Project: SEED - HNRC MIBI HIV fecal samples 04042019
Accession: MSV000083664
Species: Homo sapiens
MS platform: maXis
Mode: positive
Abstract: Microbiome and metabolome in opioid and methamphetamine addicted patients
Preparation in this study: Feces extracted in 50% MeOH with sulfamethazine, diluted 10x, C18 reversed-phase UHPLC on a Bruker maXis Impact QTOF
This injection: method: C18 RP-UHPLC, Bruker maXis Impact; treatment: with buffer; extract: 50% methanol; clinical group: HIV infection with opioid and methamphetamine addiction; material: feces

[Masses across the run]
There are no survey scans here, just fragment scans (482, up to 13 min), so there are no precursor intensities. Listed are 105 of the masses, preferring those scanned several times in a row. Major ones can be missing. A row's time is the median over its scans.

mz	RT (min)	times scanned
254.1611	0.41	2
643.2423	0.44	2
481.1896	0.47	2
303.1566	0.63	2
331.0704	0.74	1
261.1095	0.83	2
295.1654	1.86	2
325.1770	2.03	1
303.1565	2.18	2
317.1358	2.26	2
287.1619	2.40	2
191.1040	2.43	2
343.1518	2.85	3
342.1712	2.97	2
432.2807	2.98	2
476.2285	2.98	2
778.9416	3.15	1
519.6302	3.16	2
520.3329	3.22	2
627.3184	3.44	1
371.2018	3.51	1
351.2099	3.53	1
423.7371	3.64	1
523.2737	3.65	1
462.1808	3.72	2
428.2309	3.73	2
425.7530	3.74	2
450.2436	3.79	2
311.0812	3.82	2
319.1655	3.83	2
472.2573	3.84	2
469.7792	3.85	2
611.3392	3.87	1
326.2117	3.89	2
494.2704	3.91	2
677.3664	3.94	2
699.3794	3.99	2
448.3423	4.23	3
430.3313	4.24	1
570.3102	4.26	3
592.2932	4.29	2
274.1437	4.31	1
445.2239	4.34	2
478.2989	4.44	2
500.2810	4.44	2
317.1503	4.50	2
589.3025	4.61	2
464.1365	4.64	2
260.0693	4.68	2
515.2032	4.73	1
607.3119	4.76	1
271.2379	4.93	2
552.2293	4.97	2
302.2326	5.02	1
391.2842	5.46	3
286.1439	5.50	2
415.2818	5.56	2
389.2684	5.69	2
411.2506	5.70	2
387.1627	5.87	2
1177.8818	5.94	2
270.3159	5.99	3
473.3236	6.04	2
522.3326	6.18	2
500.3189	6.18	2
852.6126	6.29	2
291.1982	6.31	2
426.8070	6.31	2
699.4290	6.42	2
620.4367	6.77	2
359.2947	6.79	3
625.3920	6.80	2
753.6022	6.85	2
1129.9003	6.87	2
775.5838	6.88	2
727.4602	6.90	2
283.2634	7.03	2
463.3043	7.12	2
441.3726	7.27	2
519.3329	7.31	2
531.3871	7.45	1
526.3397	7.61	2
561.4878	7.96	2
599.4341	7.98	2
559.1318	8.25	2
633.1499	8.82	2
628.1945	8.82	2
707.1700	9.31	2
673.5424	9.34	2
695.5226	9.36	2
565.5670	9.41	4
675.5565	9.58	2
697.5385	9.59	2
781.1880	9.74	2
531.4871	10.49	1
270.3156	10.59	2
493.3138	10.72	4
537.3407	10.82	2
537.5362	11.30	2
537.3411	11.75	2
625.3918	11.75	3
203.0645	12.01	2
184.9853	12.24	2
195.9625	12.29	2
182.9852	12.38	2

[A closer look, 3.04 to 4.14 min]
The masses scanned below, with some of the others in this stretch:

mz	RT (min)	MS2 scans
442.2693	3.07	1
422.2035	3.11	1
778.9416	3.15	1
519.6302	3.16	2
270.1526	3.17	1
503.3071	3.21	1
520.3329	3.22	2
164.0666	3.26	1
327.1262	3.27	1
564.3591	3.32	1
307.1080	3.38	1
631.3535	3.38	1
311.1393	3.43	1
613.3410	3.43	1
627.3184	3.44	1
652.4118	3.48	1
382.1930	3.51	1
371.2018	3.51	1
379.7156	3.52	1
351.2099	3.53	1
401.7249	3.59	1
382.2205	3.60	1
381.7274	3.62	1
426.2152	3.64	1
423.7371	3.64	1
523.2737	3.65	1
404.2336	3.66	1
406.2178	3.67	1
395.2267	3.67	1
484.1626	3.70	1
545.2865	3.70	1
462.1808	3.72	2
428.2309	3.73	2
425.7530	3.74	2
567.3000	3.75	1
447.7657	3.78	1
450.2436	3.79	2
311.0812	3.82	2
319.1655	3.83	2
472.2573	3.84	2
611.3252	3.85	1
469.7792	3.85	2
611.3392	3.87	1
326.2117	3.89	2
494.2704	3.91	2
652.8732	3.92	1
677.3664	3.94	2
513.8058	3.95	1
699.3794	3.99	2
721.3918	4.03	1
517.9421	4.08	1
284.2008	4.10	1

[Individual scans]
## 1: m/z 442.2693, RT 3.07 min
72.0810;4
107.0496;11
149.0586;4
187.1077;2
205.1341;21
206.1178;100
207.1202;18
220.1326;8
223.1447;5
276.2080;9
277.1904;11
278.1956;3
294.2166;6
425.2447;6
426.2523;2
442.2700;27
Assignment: Ion C25H36N3O4+, likely [M+H]+ of C25H35N3O4; structure open. (p = 0.87). Likely class: Phenols.
Peak assignments:
442.2700 precursor
425.2447 C25H33N2O4+
294.2166 C16H28N3O2+
277.1904 C16H25N2O2+
223.1447 C12H19N2O2+
220.1326 C13H18NO2+
206.1178 C12H16NO2+
205.1341 C12H17N2O+
107.0496 C7H7O+
72.0810 C4H10N+
Structure candidates for C25H35N3O4 [M+H]+, most likely first:
NCCCCN(CCCNC(=O)CCc1ccc(O)cc1)C(=O)CCc1ccc(O)cc1 (in silico) (0.11)
O=C(CCc1ccc(O)cc1)NCCCCNCCCNC(=O)CCc1ccc(O)cc1 (in silico) (0.05)
not listed (0.84)

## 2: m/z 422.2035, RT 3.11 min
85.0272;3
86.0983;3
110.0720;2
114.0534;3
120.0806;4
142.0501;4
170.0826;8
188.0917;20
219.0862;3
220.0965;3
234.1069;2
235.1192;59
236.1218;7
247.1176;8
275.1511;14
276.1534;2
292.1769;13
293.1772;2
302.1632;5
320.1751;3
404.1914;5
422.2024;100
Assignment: [M+H]+ of C19H27N5O6; best candidate, uncertain: COc1cc2nc(N(C)CCCNC(=O)C(O)CCC(=O)O)nc(N)c2cc1OC. (p = 0.53).
Peak assignments:
422.2024 precursor
404.1914 C19H26N5O5+
292.1769 C14H22N5O2+
235.1192 C11H15N4O2+
220.0965 C12H14NO3+
219.0862 C9H15O6+
188.0917 C8H14NO4+
170.0826 C11H10N2+•
142.0501 C6H8NO3+
120.0806 C8H10N+
Structure candidates for C19H27N5O6 [M+H]+, most likely first:
COc1cc2nc(N(C)CCCNC(=O)C(O)CCC(=O)O)nc(N)c2cc1OC (0.53)
not listed (0.47)

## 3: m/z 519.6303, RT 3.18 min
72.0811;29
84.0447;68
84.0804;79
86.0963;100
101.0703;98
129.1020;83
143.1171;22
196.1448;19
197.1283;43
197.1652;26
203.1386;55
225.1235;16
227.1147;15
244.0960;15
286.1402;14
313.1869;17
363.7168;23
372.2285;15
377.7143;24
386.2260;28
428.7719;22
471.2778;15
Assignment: Fragments with one fitting formula: 129.1020 C6H13N2O+, 101.0703 C4H9N2O+, 86.0963 C5H12N+, 84.0804 C5H10N+, 84.0447 C4H6NO+, 72.0811 C4H10N+. Possible markers: 86.0963 (leucine or isoleucine immonium), 84.0804 (lysine or pipecolate immonium), 84.0447 (glutamate or glutamine fragment). No formula scored well. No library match.

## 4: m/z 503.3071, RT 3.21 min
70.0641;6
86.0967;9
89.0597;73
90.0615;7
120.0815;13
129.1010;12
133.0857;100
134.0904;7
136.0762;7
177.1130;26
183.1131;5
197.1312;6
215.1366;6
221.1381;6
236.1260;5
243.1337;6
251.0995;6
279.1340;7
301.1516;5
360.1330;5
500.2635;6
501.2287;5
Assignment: Fragments with one fitting formula: 136.0762 C8H10NO+, 133.0857 C6H13O3+, 89.0597 C4H9O2+, 86.0967 C5H12N+. Possible markers: 133.0857 (polyethylene glycol unit), 89.0597 (polyethylene glycol unit). No formula scored well. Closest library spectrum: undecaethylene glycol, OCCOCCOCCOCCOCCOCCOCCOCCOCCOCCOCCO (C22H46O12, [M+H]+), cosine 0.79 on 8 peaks; too weak to name it.

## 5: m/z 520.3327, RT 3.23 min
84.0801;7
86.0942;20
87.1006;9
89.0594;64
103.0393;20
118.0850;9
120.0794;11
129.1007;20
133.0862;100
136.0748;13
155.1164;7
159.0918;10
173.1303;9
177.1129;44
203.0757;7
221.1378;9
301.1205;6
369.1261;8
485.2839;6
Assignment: [M+NH4]+ of C22H46O12, probably undecaethylene glycol, OCCOCCOCCOCCOCCOCCOCCOCCOCCOCCOCCO. A better scan would help confirm this. (p = 0.79).
Peak assignments:
221.1378 C10H21O5+ (*CCOCCOCCOCCOCCO)
133.0862 C6H13O3+ (*CCOCCOCCO)
103.0393 C4H7O3+
89.0594 C4H9O2+ (*CCOCCO)
Structure candidates for C22H46O12 [M+NH4]+, most likely first:
undecaethylene glycol, OCCOCCOCCOCCOCCOCCOCCOCCOCCOCCOCCO (0.79)
CCOC(O)COCCOCCOCCOCCOCCOCCOCCOCCOCCO (0.05)
not listed (0.16)

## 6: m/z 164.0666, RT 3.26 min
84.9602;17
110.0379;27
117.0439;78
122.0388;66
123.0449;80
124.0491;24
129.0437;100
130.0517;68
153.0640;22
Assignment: Fragments with one fitting formula: 117.0439 C7H5N2+. No formula scored well. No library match.

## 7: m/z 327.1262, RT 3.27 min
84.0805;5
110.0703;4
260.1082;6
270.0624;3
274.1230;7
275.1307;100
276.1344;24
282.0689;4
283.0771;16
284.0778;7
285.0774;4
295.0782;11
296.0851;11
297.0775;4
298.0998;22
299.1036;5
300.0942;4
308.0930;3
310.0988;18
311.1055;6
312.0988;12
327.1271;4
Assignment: Ion C19H20ClN2O+, likely [M+H]+ of C19H19ClN2O; structure open.

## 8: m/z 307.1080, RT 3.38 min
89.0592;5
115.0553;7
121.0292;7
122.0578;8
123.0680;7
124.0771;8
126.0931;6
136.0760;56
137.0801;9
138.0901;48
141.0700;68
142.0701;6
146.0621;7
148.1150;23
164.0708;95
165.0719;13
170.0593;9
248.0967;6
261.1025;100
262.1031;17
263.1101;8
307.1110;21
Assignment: Ion C18H15N2O3+, likely [M+H]+ of C18H14N2O3; structure open. A better scan would help confirm this. (p = 0.86).
Peak assignments:
261.1025 C17H13N2O+
170.0593 C11H8NO+
164.0708 C9H10NO2+
141.0700 C11H9+
136.0760 C8H10NO+

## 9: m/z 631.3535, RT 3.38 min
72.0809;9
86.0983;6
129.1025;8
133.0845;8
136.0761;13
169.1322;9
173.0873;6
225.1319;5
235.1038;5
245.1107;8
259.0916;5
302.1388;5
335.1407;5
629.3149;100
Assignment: Best ion formula, uncertain: C28H55O15+. A better scan would help confirm this. Much of the strong signal is not assigned to this ion.

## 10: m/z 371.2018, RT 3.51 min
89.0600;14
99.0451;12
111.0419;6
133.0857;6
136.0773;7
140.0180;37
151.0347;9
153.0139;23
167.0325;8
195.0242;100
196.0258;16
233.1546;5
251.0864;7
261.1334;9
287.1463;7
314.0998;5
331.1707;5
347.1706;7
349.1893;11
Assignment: Fragments with one fitting formula: 133.0857 C6H13O3+, 89.0600 C4H9O2+. No formula scored well. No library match.

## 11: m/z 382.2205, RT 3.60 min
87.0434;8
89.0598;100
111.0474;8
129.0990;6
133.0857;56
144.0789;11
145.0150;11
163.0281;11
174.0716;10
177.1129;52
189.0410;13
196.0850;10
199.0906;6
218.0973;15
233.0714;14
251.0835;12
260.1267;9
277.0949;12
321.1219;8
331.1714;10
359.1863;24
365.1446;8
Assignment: Best ion formula, uncertain: C20H32NO6+. A better scan would help confirm this. (p = 0.70).
Peak assignments:
189.0410 C10H7NO3+•
133.0857 C6H13O3+
89.0598 C4H9O2+
87.0434 C4H7O2+

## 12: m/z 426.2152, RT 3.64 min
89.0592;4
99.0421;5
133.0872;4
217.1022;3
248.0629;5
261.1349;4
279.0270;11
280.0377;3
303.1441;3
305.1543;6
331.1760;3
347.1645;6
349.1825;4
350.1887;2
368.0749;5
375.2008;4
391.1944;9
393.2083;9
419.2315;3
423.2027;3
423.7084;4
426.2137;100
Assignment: Best ion formula, uncertain: C22H28N5O4+. A better scan would help confirm this.

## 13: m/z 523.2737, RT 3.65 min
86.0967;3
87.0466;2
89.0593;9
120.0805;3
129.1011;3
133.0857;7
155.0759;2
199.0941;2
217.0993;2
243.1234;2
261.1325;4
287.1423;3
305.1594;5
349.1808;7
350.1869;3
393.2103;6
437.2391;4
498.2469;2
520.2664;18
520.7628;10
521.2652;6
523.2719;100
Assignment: Fragments with one fitting formula: 133.0857 C6H13O3+, 120.0805 C8H10N+, 89.0593 C4H9O2+, 86.0967 C5H12N+. Possible markers: 133.0857 (polyethylene glycol unit), 120.0805 (phenylalanine immonium), 89.0593 (polyethylene glycol unit). No formula scored well. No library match.

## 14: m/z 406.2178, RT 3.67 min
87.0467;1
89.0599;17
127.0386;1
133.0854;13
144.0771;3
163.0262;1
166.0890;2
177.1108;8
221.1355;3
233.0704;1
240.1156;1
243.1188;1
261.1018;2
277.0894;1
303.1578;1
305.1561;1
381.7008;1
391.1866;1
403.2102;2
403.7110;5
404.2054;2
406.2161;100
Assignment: Fragments with one fitting formula: 127.0386 C6H7O3+, 89.0599 C4H9O2+. Possible markers: 89.0599 (polyethylene glycol unit). No formula scored well. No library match.

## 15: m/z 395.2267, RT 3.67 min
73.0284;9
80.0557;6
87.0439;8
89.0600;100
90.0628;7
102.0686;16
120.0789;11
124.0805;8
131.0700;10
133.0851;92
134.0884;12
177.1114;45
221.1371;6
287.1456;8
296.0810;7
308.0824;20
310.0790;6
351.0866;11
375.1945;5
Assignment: Reads as magnesium adduct ion (MgC18H33N3O5+). (p = 0.52)

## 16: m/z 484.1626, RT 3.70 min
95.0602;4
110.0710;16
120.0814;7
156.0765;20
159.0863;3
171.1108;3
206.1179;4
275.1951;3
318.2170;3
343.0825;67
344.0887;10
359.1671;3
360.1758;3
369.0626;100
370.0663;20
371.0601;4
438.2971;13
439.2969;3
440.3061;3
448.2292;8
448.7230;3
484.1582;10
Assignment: Ion C21H27N5NaO5S+, likely [M+Na]+ of C21H27N5O5S; structure open. (p = 0.88).
Peak assignments:
484.1582 precursor
369.0626 C15H14N4NaO4S+
343.0825 C14H16N4NaO3S+
206.1179 C12H16NO2+
156.0765 C6H10N3O2+
120.0814 C8H10N+
110.0710 C5H8N3+
Structure candidates for C21H27N5O5S [M+Na]+, most likely first:
4-trans-Hydroxyglipizide, Cc1cnc(C(=O)NCCc2ccc(S(=O)(=O)NC(=O)NC3CCC(O)CC3)cc2)cn1 (0.23)
Cc1cnc(C(=O)NCCc2ccc(S(=O)(=O)NC(=O)NC3CCCCC3O)cc2)cn1 (in silico) (0.05)
3-cis-Hydroxyglipizide, Cc1cnc(C(=O)NCCc2ccc(S(=O)(=O)NC(=O)NC3CCCC(O)C3)cc2)cn1 (0.04)
not listed (0.68)

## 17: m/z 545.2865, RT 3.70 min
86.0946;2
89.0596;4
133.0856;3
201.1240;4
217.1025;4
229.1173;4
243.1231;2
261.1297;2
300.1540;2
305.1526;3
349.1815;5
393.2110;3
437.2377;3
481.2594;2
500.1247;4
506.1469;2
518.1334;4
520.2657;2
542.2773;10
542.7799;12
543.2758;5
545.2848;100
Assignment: Fragments with one fitting formula: 133.0856 C6H13O3+, 89.0596 C4H9O2+. Possible markers: 133.0856 (polyethylene glycol unit), 89.0596 (polyethylene glycol unit). No formula scored well. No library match.

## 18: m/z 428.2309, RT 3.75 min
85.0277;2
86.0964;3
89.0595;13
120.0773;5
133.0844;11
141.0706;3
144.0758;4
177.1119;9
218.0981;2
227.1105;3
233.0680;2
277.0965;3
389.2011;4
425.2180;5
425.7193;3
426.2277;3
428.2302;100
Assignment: Fragments with one fitting formula: 144.0758 C5H10N3O2+, 89.0595 C4H9O2+, 86.0964 C5H12N+, 85.0277 C4H5O2+. Possible markers: 89.0595 (polyethylene glycol unit), 86.0964 (leucine or isoleucine immonium). No formula scored well. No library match.

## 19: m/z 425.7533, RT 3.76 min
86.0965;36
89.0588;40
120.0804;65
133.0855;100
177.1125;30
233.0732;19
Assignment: Fragments with one fitting formula: 120.0804 C8H10N+, 89.0588 C4H9O2+, 86.0965 C5H12N+. Possible markers: 120.0804 (phenylalanine immonium), 89.0588 (polyethylene glycol unit), 86.0965 (leucine or isoleucine immonium). No formula scored well. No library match.

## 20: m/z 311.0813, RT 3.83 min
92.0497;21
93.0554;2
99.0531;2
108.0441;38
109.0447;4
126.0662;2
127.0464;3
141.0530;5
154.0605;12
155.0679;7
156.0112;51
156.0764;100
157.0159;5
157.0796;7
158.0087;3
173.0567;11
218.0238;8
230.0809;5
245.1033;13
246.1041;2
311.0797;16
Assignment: [M+H]+ of C12H14N4O4S, probably Sulfadimethoxine, COc1cc(NS(=O)(=O)c2ccc(N)cc2)nc(OC)n1. (p = 0.79). Likely class: Benzene and substituted derivatives.
Peak assignments:
311.0797 precursor
245.1033 C12H13N4O2+
156.0764 C6H10N3O2+ (*Nc1cc(OC)nc(OC)n1)
156.0112 C6H6NO2S+ (*S(=O)(=O)c1ccc(N)cc1)
154.0605 C6H8N3O2+ (*Nc1cc(OC)nc(OC)n1)
108.0441 C6H6NO+
92.0497 C6H6N+ (*c1ccc(N)cc1)
Structure candidates for C12H14N4O4S [M+H]+, most likely first:
Sulfadimethoxine, COc1cc(NS(=O)(=O)c2ccc(N)cc2)nc(OC)n1 (0.79)
sulphamoprine, COc1cc(OC)nc(NS(=O)(=O)c2ccc(N)cc2)n1 (0.09)
Sulfadoxine, COc1ncnc(NS(=O)(=O)c2ccc(N)cc2)c1OC (0.05)
not listed (0.07)

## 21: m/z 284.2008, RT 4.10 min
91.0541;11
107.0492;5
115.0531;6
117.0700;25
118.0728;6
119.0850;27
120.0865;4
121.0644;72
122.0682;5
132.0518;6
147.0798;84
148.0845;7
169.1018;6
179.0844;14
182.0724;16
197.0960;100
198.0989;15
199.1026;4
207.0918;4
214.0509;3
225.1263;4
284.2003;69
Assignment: Composition C19H26NO+; not identified further. (p = 1.00). Likely class: Benzene and substituted derivatives.
Peak assignments:
284.2003 precursor
197.0960 C14H13O+
182.0724 C13H10O+•
169.1018 C13H13+
147.0798 C10H11O+
121.0644 C8H9O+
119.0850 C9H11+
117.0700 C9H9+
115.0531 C9H7+
107.0492 C7H7O+
91.0541 C7H7+

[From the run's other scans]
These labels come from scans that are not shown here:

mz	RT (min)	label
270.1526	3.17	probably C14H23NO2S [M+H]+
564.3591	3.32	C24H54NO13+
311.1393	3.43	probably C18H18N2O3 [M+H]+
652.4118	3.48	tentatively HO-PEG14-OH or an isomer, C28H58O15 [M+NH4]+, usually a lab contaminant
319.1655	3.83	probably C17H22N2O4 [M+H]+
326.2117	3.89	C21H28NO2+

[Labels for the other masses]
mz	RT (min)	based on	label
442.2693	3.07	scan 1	probably C25H35N3O4 [M+H]+
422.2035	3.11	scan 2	tentatively COc1cc2nc(N(C)CCCNC(=O)C(O)CCC(=O)O)nc(N)c2cc1OC, C19H27N5O6 [M+H]+
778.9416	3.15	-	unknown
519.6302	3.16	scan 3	unknown
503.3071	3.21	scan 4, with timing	probably [M+H]+ of the molecule that gives 520.3329 (likely undecaethylene glycol), usually a lab contaminant
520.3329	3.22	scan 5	likely undecaethylene glycol, C22H46O12 [M+NH4]+, usually a lab contaminant
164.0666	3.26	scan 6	unknown
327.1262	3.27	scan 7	probably C19H19ClN2O [M+H]+
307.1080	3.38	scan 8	probably C18H14N2O3 [M+H]+
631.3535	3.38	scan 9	tentatively C28H55O15+ (the spectrum may be mixed)
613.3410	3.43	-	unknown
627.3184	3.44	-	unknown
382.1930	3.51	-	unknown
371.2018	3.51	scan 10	unknown
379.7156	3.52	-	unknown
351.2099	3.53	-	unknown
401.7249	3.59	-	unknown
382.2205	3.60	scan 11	tentatively C20H32NO6+
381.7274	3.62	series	probably a PEG-type polymer or detergent, one of a series with steps of C2H4O
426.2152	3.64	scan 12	tentatively C22H28N5O4+
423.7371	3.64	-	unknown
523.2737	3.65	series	probably a PEG-type polymer or detergent, one of a series with steps of C2H4O
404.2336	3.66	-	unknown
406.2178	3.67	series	probably a PEG-type polymer or detergent, one of a series with steps of C2H4O
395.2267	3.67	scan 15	probably a magnesium adduct ion
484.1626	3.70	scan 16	probably C21H27N5O5S [M+Na]+
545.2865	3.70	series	probably a PEG-type polymer or detergent, one of a series with steps of C2H4O
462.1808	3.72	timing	probably [M+H]+ of the molecule that gives 484.1626 (C21H27N5O5S)
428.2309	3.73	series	probably a PEG-type polymer or detergent, one of a series with steps of C2H4O
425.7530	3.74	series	probably a PEG-type polymer or detergent, one of a series with steps of C2H4O
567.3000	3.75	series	probably a PEG-type polymer or detergent, one of a series with steps of C2H4O
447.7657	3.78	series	probably a PEG-type polymer or detergent, one of a series with steps of C2H4O
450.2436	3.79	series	probably a PEG-type polymer or detergent, one of a series with steps of C2H4O
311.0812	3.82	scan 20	likely Sulfadimethoxine, C12H14N4O4S [M+H]+, often an added standard
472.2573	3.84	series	probably a PEG-type polymer or detergent, one of a series with steps of C2H4O
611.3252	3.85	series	probably a PEG-type polymer or detergent, one of a series with steps of C2H4O
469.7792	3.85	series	probably a PEG-type polymer or detergent, one of a series with steps of C2H4O
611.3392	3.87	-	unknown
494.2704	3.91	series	probably a PEG-type polymer or detergent, one of a series with steps of C2H4O
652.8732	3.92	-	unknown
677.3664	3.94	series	probably a PEG-type polymer or detergent, one of a series with steps of C2H4O
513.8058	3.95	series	probably a PEG-type polymer or detergent, one of a series with steps of C2H4O
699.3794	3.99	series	probably a PEG-type polymer or detergent, one of a series with steps of C2H4O
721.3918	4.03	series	probably a PEG-type polymer or detergent, one of a series with steps of C2H4O
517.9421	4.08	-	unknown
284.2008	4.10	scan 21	C19H26NO+

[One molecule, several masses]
- At 3.22 min, 2 masses probably come from one molecule, likely undecaethylene glycol (C22H46O12), usually a lab contaminant: 520.3329 [M+NH4]+ and 503.3071 [M+H]+.
- At 3.70 min, 2 masses probably come from one molecule, C21H27N5O5S: 484.1626 [M+Na]+ and 462.1808 [M+H]+.